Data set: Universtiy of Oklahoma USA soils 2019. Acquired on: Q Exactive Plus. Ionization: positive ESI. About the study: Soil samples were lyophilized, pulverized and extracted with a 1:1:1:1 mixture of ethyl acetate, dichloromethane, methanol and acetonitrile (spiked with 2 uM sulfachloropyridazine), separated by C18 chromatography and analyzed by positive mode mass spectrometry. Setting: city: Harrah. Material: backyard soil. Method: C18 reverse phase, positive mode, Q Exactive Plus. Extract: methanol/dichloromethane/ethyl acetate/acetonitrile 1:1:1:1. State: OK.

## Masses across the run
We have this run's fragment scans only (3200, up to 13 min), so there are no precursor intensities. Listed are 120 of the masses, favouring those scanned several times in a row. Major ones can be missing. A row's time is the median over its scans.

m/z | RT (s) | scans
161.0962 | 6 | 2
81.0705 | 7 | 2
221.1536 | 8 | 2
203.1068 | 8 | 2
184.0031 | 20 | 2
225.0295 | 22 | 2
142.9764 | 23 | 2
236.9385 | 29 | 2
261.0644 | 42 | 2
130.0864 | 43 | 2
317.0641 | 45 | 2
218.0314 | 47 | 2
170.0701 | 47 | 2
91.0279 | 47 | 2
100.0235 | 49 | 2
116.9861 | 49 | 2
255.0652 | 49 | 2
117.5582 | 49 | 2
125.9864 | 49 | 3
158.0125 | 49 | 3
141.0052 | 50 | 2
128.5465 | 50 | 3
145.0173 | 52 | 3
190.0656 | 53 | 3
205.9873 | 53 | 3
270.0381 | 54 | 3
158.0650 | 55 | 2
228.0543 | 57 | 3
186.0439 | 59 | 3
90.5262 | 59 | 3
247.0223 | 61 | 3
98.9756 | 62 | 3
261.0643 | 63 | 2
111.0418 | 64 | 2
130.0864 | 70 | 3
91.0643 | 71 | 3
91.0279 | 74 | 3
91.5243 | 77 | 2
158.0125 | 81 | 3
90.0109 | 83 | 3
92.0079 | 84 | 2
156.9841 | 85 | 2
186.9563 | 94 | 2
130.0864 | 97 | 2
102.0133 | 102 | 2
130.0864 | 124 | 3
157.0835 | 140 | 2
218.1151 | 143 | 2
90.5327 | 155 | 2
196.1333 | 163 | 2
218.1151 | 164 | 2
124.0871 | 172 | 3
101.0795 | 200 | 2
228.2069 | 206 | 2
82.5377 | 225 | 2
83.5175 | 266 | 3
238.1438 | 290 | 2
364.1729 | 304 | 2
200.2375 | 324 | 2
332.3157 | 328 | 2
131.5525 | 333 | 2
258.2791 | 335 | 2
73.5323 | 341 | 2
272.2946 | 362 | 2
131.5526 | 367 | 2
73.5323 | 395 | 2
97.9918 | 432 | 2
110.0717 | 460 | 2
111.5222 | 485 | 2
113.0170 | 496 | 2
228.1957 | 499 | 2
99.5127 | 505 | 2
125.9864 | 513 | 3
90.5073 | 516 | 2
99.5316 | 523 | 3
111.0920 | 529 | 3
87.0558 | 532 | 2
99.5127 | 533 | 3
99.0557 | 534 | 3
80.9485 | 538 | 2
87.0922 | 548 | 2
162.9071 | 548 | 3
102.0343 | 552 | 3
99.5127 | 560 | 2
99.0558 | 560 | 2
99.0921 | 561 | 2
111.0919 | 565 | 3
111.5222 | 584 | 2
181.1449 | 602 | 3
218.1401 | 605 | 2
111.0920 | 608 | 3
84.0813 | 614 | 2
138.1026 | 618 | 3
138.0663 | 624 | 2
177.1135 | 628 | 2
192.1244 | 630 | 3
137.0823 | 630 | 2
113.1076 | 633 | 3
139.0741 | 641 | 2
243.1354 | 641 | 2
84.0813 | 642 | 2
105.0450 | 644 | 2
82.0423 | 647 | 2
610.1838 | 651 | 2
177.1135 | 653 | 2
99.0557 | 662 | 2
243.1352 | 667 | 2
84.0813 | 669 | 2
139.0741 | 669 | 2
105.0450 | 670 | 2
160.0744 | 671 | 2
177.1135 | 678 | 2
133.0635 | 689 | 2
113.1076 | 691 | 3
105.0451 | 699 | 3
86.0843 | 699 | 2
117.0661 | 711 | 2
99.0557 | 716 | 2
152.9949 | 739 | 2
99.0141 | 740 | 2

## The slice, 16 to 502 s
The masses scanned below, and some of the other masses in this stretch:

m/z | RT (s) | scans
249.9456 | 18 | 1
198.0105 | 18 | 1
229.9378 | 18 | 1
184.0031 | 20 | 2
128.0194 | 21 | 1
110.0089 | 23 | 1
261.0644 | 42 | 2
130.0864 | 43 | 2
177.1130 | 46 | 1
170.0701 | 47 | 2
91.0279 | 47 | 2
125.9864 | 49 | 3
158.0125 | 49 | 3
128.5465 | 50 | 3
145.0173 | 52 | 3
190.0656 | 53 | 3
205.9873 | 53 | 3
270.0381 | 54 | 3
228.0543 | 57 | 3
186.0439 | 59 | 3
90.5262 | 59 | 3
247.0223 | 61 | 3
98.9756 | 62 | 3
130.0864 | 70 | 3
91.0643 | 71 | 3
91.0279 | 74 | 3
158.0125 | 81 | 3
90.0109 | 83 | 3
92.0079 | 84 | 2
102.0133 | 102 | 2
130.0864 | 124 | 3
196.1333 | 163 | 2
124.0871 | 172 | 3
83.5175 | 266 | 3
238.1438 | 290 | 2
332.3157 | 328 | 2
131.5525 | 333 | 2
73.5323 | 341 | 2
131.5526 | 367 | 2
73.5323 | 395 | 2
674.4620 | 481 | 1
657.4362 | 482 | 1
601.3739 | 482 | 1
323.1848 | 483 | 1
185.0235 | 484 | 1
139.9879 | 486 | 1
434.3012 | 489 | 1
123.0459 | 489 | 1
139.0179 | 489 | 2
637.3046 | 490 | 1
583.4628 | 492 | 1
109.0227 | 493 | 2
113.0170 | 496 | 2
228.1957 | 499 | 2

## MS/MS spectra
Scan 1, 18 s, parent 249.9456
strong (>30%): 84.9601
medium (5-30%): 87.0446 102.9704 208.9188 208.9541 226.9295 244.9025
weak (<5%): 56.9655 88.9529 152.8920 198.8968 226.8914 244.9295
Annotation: Reads as inorganic or metal-containing ion. Confidence 0.80.

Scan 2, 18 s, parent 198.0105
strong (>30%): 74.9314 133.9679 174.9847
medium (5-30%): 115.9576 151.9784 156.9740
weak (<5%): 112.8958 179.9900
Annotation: Reads as inorganic or metal-containing ion. Confidence 0.80.

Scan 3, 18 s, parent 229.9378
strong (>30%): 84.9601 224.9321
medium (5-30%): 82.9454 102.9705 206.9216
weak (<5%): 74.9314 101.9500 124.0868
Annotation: Reads as inorganic or metal-containing ion. Confidence 0.80.

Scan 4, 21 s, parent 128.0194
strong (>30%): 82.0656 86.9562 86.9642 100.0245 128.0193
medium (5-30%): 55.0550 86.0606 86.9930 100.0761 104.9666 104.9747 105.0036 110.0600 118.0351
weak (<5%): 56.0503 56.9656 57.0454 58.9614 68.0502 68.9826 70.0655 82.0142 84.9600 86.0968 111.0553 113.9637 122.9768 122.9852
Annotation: Reads as inorganic or metal-containing ion. Confidence 0.80.

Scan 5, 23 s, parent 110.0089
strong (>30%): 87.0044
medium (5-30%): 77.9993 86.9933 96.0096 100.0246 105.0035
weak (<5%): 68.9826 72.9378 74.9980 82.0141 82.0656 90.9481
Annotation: Likely magnesium adduct ion: MgC3H4NO2+. Confidence 0.94.

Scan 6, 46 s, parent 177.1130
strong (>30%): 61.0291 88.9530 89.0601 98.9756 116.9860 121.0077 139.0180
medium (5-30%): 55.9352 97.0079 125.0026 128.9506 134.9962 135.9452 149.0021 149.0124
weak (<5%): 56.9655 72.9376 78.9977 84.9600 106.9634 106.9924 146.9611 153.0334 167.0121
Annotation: C8H17O4+; most likely C8H16O4 as [M+H]+. No structure assigned. Some main peaks are unassigned, so the spectrum may be mixed.

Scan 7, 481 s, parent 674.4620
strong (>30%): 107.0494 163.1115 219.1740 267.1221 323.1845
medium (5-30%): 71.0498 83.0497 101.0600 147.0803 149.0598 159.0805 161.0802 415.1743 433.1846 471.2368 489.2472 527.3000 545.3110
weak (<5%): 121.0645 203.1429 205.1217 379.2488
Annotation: Likely CC(C)(C)c1cc(CCC(=O)OCC(CO)(CO)COC(=O)CCc2cc(C(C)(C)C)c(O)c(C(C)(C)C)c2)cc(C(C)(C)C)c1O (C39H60O8, [M+NH4]+). Confidence 0.76. Likely class: Benzene and substituted derivatives.
Fragment ions: 71.0498 C4H7O+ | 83.0497 C5H7O+ | 101.0600 C5H9O2+ | 107.0494 C7H7O+ hydroxybenzyl | 121.0645 C8H9O+ | 147.0803 C10H11O+ | 149.0598 C9H9O2+ | 159.0805 C11H11O+ | 161.0802 C7H13O4+ | 163.1115 C11H15O+ | 203.1429 C14H19O+ | 219.1740 C15H23O+ (piece *Cc1cc(C(C)(C)C)c(O)c(C(C)(C)C)c1) | 267.1221 C14H19O5+ | 323.1845 C18H27O5+ | 433.1846 C23H29O8+ | 489.2472 C27H37O8+ | 545.3110 C31H45O8+
Structure candidates for C39H60O8 [M+NH4]+, most likely first: 0.76 CC(C)(C)c1cc(CCC(=O)OCC(CO)(CO)COC(=O)CCc2cc(C(C)(C)C)c(O)c(C(C)(C)C)c2)cc(C(C)(C)C)c1O | 0.24 none of these

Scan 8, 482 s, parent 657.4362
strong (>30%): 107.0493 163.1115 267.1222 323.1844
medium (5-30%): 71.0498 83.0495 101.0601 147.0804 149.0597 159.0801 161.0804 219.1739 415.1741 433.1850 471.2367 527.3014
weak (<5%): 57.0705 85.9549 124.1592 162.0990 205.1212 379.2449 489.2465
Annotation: Appears at about the same time as scan 7, and together they fit one molecule, C39H60O8, as [M+NH4]+ there and [M+H]+ here. Likely CC(C)(C)c1cc(CCC(=O)OCC(CO)(CO)COC(=O)CCc2cc(C(C)(C)C)c(O)c(C(C)(C)C)c2)cc(C(C)(C)C)c1O (C39H60O8, [M+H]+). Confidence 0.72. Likely class: Benzene and substituted derivatives.
Fragment ions: 71.0498 C4H7O+ | 83.0495 C5H7O+ | 101.0601 C5H9O2+ | 107.0493 C7H7O+ hydroxybenzyl | 147.0804 C10H11O+ | 149.0597 C9H9O2+ | 159.0801 C11H11O+ | 161.0804 C7H13O4+ | 163.1115 C11H15O+ | 219.1739 C15H23O+ (piece *Cc1cc(C(C)(C)C)c(O)c(C(C)(C)C)c1) | 267.1222 C14H19O5+ | 323.1844 C18H27O5+ | 415.1741 C23H27O7+ | 433.1850 C23H29O8+ | 471.2367 C27H35O7+ | 527.3014 C31H43O7+
Structure candidates for C39H60O8 [M+H]+, most likely first: 0.72 CC(C)(C)c1cc(CCC(=O)OCC(CO)(CO)COC(=O)CCc2cc(C(C)(C)C)c(O)c(C(C)(C)C)c2)cc(C(C)(C)C)c1O | 0.28 none of these

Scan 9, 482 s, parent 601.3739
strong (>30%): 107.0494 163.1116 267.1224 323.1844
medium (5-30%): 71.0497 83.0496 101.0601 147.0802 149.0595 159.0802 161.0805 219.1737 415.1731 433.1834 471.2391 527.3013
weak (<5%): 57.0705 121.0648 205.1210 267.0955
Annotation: Tentative composition C35H53O8+. Confidence 0.63.
Fragment ions: 71.0497 C4H7O+ | 83.0496 C5H7O+ | 101.0601 C5H9O2+ | 107.0494 C7H7O+ | 147.0802 C10H11O+ | 149.0595 C9H9O2+ | 159.0802 C11H11O+ | 161.0805 C7H13O4+ | 163.1116 C11H15O+ | 219.1737 C15H23O+ | 267.1224 C14H19O5+ | 323.1844 C18H27O5+ | 415.1731 C23H27O7+ | 433.1834 C23H29O8+ | 471.2391 C27H35O7+ | 527.3013 C31H43O7+
Structure candidates for C35H52O8 [M+H]+, most likely first: 0.16 CC(C)(C)c1cc(CCC(=O)OCC(CO)(CO)COC(=O)CCc2cc(C(C)(C)C)c(O)c(C(C)(C)C)c2)ccc1O (in silico) | 0.84 none of these

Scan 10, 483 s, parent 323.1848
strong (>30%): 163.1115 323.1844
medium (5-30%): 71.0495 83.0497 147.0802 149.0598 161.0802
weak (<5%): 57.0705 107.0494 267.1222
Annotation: Tentative composition C18H27O5+. Confidence 0.60.
Fragment ions: 71.0495 C4H7O+ | 83.0497 C5H7O+ | 107.0494 C7H7O+ | 147.0802 C10H11O+ | 149.0598 C9H9O2+ | 161.0802 C7H13O4+ | 163.1115 C11H15O+ | 267.1222 C14H19O5+ | 323.1844 C18H27O5+ precursor
Structure candidates for C18H26O5 [M+H]+, most likely first: 0.14 CC(C)(C)c1cc(CCC(=O)OCC2(CO)COC2)ccc1O (in silico) | 0.86 none of these

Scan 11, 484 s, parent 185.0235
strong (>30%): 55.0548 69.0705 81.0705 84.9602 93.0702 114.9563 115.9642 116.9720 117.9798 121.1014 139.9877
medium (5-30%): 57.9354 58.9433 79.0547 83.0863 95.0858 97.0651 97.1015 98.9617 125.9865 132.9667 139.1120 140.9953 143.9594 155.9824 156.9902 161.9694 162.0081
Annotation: Reads as inorganic or metal-containing ion. Confidence 0.80.

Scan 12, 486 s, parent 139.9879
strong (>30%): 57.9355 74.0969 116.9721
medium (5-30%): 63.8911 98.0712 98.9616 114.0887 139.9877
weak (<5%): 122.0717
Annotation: Reads as inorganic or metal-containing ion. This scan alone may not settle the call. Confidence 0.73.

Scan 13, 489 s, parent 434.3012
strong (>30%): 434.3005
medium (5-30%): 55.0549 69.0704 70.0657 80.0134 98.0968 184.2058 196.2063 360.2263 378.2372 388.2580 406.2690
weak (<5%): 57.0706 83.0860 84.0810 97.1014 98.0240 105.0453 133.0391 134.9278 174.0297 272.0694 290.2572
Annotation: C24H40N3O4+; most likely C24H39N3O4 as [M+H]+. No structure assigned. Confidence 0.72.
Fragment ions: 55.0549 C4H7+ | 57.0706 C4H9+ | 69.0704 C5H9+ | 70.0657 C4H8N+ | 80.0134 C4H2NO+ | 83.0860 C6H11+ | 84.0810 C5H10N+ | 97.1014 C7H13+ | 98.0240 C4H4NO2+ | 98.0968 C6H12N+ | 105.0453 C6H5N2+ | 133.0391 C7H5N2O+ | 184.2058 C12H26N+ | 196.2063 C13H26N+ | 360.2263 C20H30N3O3+ | 378.2372 C20H32N3O4+ | 388.2580 C22H34N3O3+ | 406.2690 C22H36N3O4+ | 434.3005 C24H40N3O4+ precursor

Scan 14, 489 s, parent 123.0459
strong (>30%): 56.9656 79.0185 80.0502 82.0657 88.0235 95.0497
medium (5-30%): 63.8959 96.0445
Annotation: Fragments with one fitting formula: 79.0185 C5H3O+.

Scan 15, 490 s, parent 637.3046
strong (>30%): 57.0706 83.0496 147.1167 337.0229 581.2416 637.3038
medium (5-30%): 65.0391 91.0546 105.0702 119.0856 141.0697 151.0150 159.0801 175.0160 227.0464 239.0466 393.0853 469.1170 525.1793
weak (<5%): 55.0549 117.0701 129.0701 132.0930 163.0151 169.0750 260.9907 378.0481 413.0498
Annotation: Tentative composition C33H51O8P2+. Confidence 0.66.
Fragment ions: 55.0549 C4H7+ | 57.0706 C4H9+ | 65.0391 C5H5+ | 83.0496 C5H7O+ | 91.0546 C7H7+ | 105.0702 C8H9+ | 119.0856 C9H11+ | 141.0697 C11H9+ | 147.1167 C11H15+ | 151.0150 C4H8O4P+ | 159.0801 C11H11O+ | 163.0151 C5H8O4P+ | 175.0160 C6H8O4P+ | 227.0464 C10H12O4P+ | 393.0853 C15H23O8P2+ | 469.1170 C21H27O8P2+ | 525.1793 C25H35O8P2+ | 581.2416 C29H43O8P2+ | 637.3038 C33H51O8P2+ precursor
Structure candidates for C33H50O8P2 [M+H]+, most likely first: 0.49 CC(C)(C)c1ccc(OP2(=O)OCC3(CO2)COP(=O)(Oc2ccc(C(C)(C)C)cc2C(C)(C)C)OC3)c(C(C)(C)C)c1 | 0.51 none of these

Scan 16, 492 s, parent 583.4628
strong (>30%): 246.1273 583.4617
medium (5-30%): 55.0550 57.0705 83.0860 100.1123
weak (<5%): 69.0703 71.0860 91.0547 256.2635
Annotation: Ranked ion formulas (unconfirmed): C40H59N2O+, score 0.11. Fragments with one fitting formula: 100.1123 C6H14N+, 91.0547 C7H7+, 83.0860 C6H11+, 57.0705 C4H9+, 55.0550 C4H7+.

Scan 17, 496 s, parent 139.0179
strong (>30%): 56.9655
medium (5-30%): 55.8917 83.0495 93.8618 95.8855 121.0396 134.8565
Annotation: Likely calcium adduct ion: CaC4H7N2O+. This scan alone may not settle the call. Confidence 0.86.

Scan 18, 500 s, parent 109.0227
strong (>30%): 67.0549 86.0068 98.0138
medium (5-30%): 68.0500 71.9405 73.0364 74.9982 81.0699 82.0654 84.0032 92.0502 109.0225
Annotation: Unknown.

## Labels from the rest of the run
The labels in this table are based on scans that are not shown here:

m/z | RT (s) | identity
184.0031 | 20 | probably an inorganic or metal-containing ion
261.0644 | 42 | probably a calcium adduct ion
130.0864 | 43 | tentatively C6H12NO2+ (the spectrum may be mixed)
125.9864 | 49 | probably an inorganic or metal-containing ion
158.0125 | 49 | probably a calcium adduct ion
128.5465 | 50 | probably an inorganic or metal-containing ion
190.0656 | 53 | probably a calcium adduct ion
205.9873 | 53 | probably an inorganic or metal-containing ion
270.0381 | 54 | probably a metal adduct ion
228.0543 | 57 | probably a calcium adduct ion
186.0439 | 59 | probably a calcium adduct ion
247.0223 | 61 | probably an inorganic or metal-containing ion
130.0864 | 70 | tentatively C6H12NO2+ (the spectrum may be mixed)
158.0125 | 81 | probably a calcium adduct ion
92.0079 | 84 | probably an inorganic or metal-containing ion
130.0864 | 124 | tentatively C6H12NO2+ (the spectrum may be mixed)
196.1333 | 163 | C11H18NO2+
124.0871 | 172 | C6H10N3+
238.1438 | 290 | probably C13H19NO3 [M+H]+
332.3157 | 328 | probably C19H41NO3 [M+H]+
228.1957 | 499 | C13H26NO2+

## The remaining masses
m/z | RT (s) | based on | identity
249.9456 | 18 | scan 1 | probably an inorganic or metal-containing ion
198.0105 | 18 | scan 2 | probably an inorganic or metal-containing ion
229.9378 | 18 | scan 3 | probably an inorganic or metal-containing ion
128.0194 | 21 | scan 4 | probably an inorganic or metal-containing ion
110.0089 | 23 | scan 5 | probably a magnesium adduct ion
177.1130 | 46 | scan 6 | probably C8H16O4 [M+H]+ (the spectrum may be mixed)
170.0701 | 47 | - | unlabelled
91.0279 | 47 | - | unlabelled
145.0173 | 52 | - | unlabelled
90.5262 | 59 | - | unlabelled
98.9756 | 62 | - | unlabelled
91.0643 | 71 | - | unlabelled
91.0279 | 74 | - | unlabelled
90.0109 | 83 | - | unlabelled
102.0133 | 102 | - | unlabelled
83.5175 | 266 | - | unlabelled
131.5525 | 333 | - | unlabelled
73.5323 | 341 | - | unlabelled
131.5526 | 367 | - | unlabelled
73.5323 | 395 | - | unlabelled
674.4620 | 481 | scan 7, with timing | probably [M+NH4]+ of the molecule that gives 657.4362 (C39H60O8), usually a lab contaminant
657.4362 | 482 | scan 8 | likely CC(C)(C)c1cc(CCC(=O)OCC(CO)(CO)COC(=O)CCc2cc(C(C)(C)C)c(O)c(C(C)(C)C)c2)cc(C(C)(C)C)c1O, C39H60O8 [M+H]+, usually a lab contaminant
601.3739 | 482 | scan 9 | tentatively C35H53O8+
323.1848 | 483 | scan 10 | tentatively C18H27O5+
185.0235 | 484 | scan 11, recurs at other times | probably an inorganic or metal-containing ion (perhaps background, or a peak's tail)
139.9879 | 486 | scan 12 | probably an inorganic or metal-containing ion
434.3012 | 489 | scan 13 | probably C24H39N3O4 [M+H]+
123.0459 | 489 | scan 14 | unlabelled
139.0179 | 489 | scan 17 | probably a calcium adduct ion
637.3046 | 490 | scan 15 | tentatively C33H51O8P2+
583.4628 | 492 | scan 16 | unlabelled
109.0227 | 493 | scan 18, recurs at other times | unlabelled (perhaps background, or a peak's tail)
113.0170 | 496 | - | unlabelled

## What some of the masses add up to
- At 482 s, 2 masses probably come from one molecule, likely CC(C)(C)c1cc(CCC(=O)OCC(CO)(CO)COC(=O)CCc2cc(C(C)(C)C)c(O)c(C(C)(C)C)c2)cc(C(C)(C)C)c1O (C39H60O8), usually a lab contaminant: 657.4362 [M+H]+ and 674.4620 [M+NH4]+.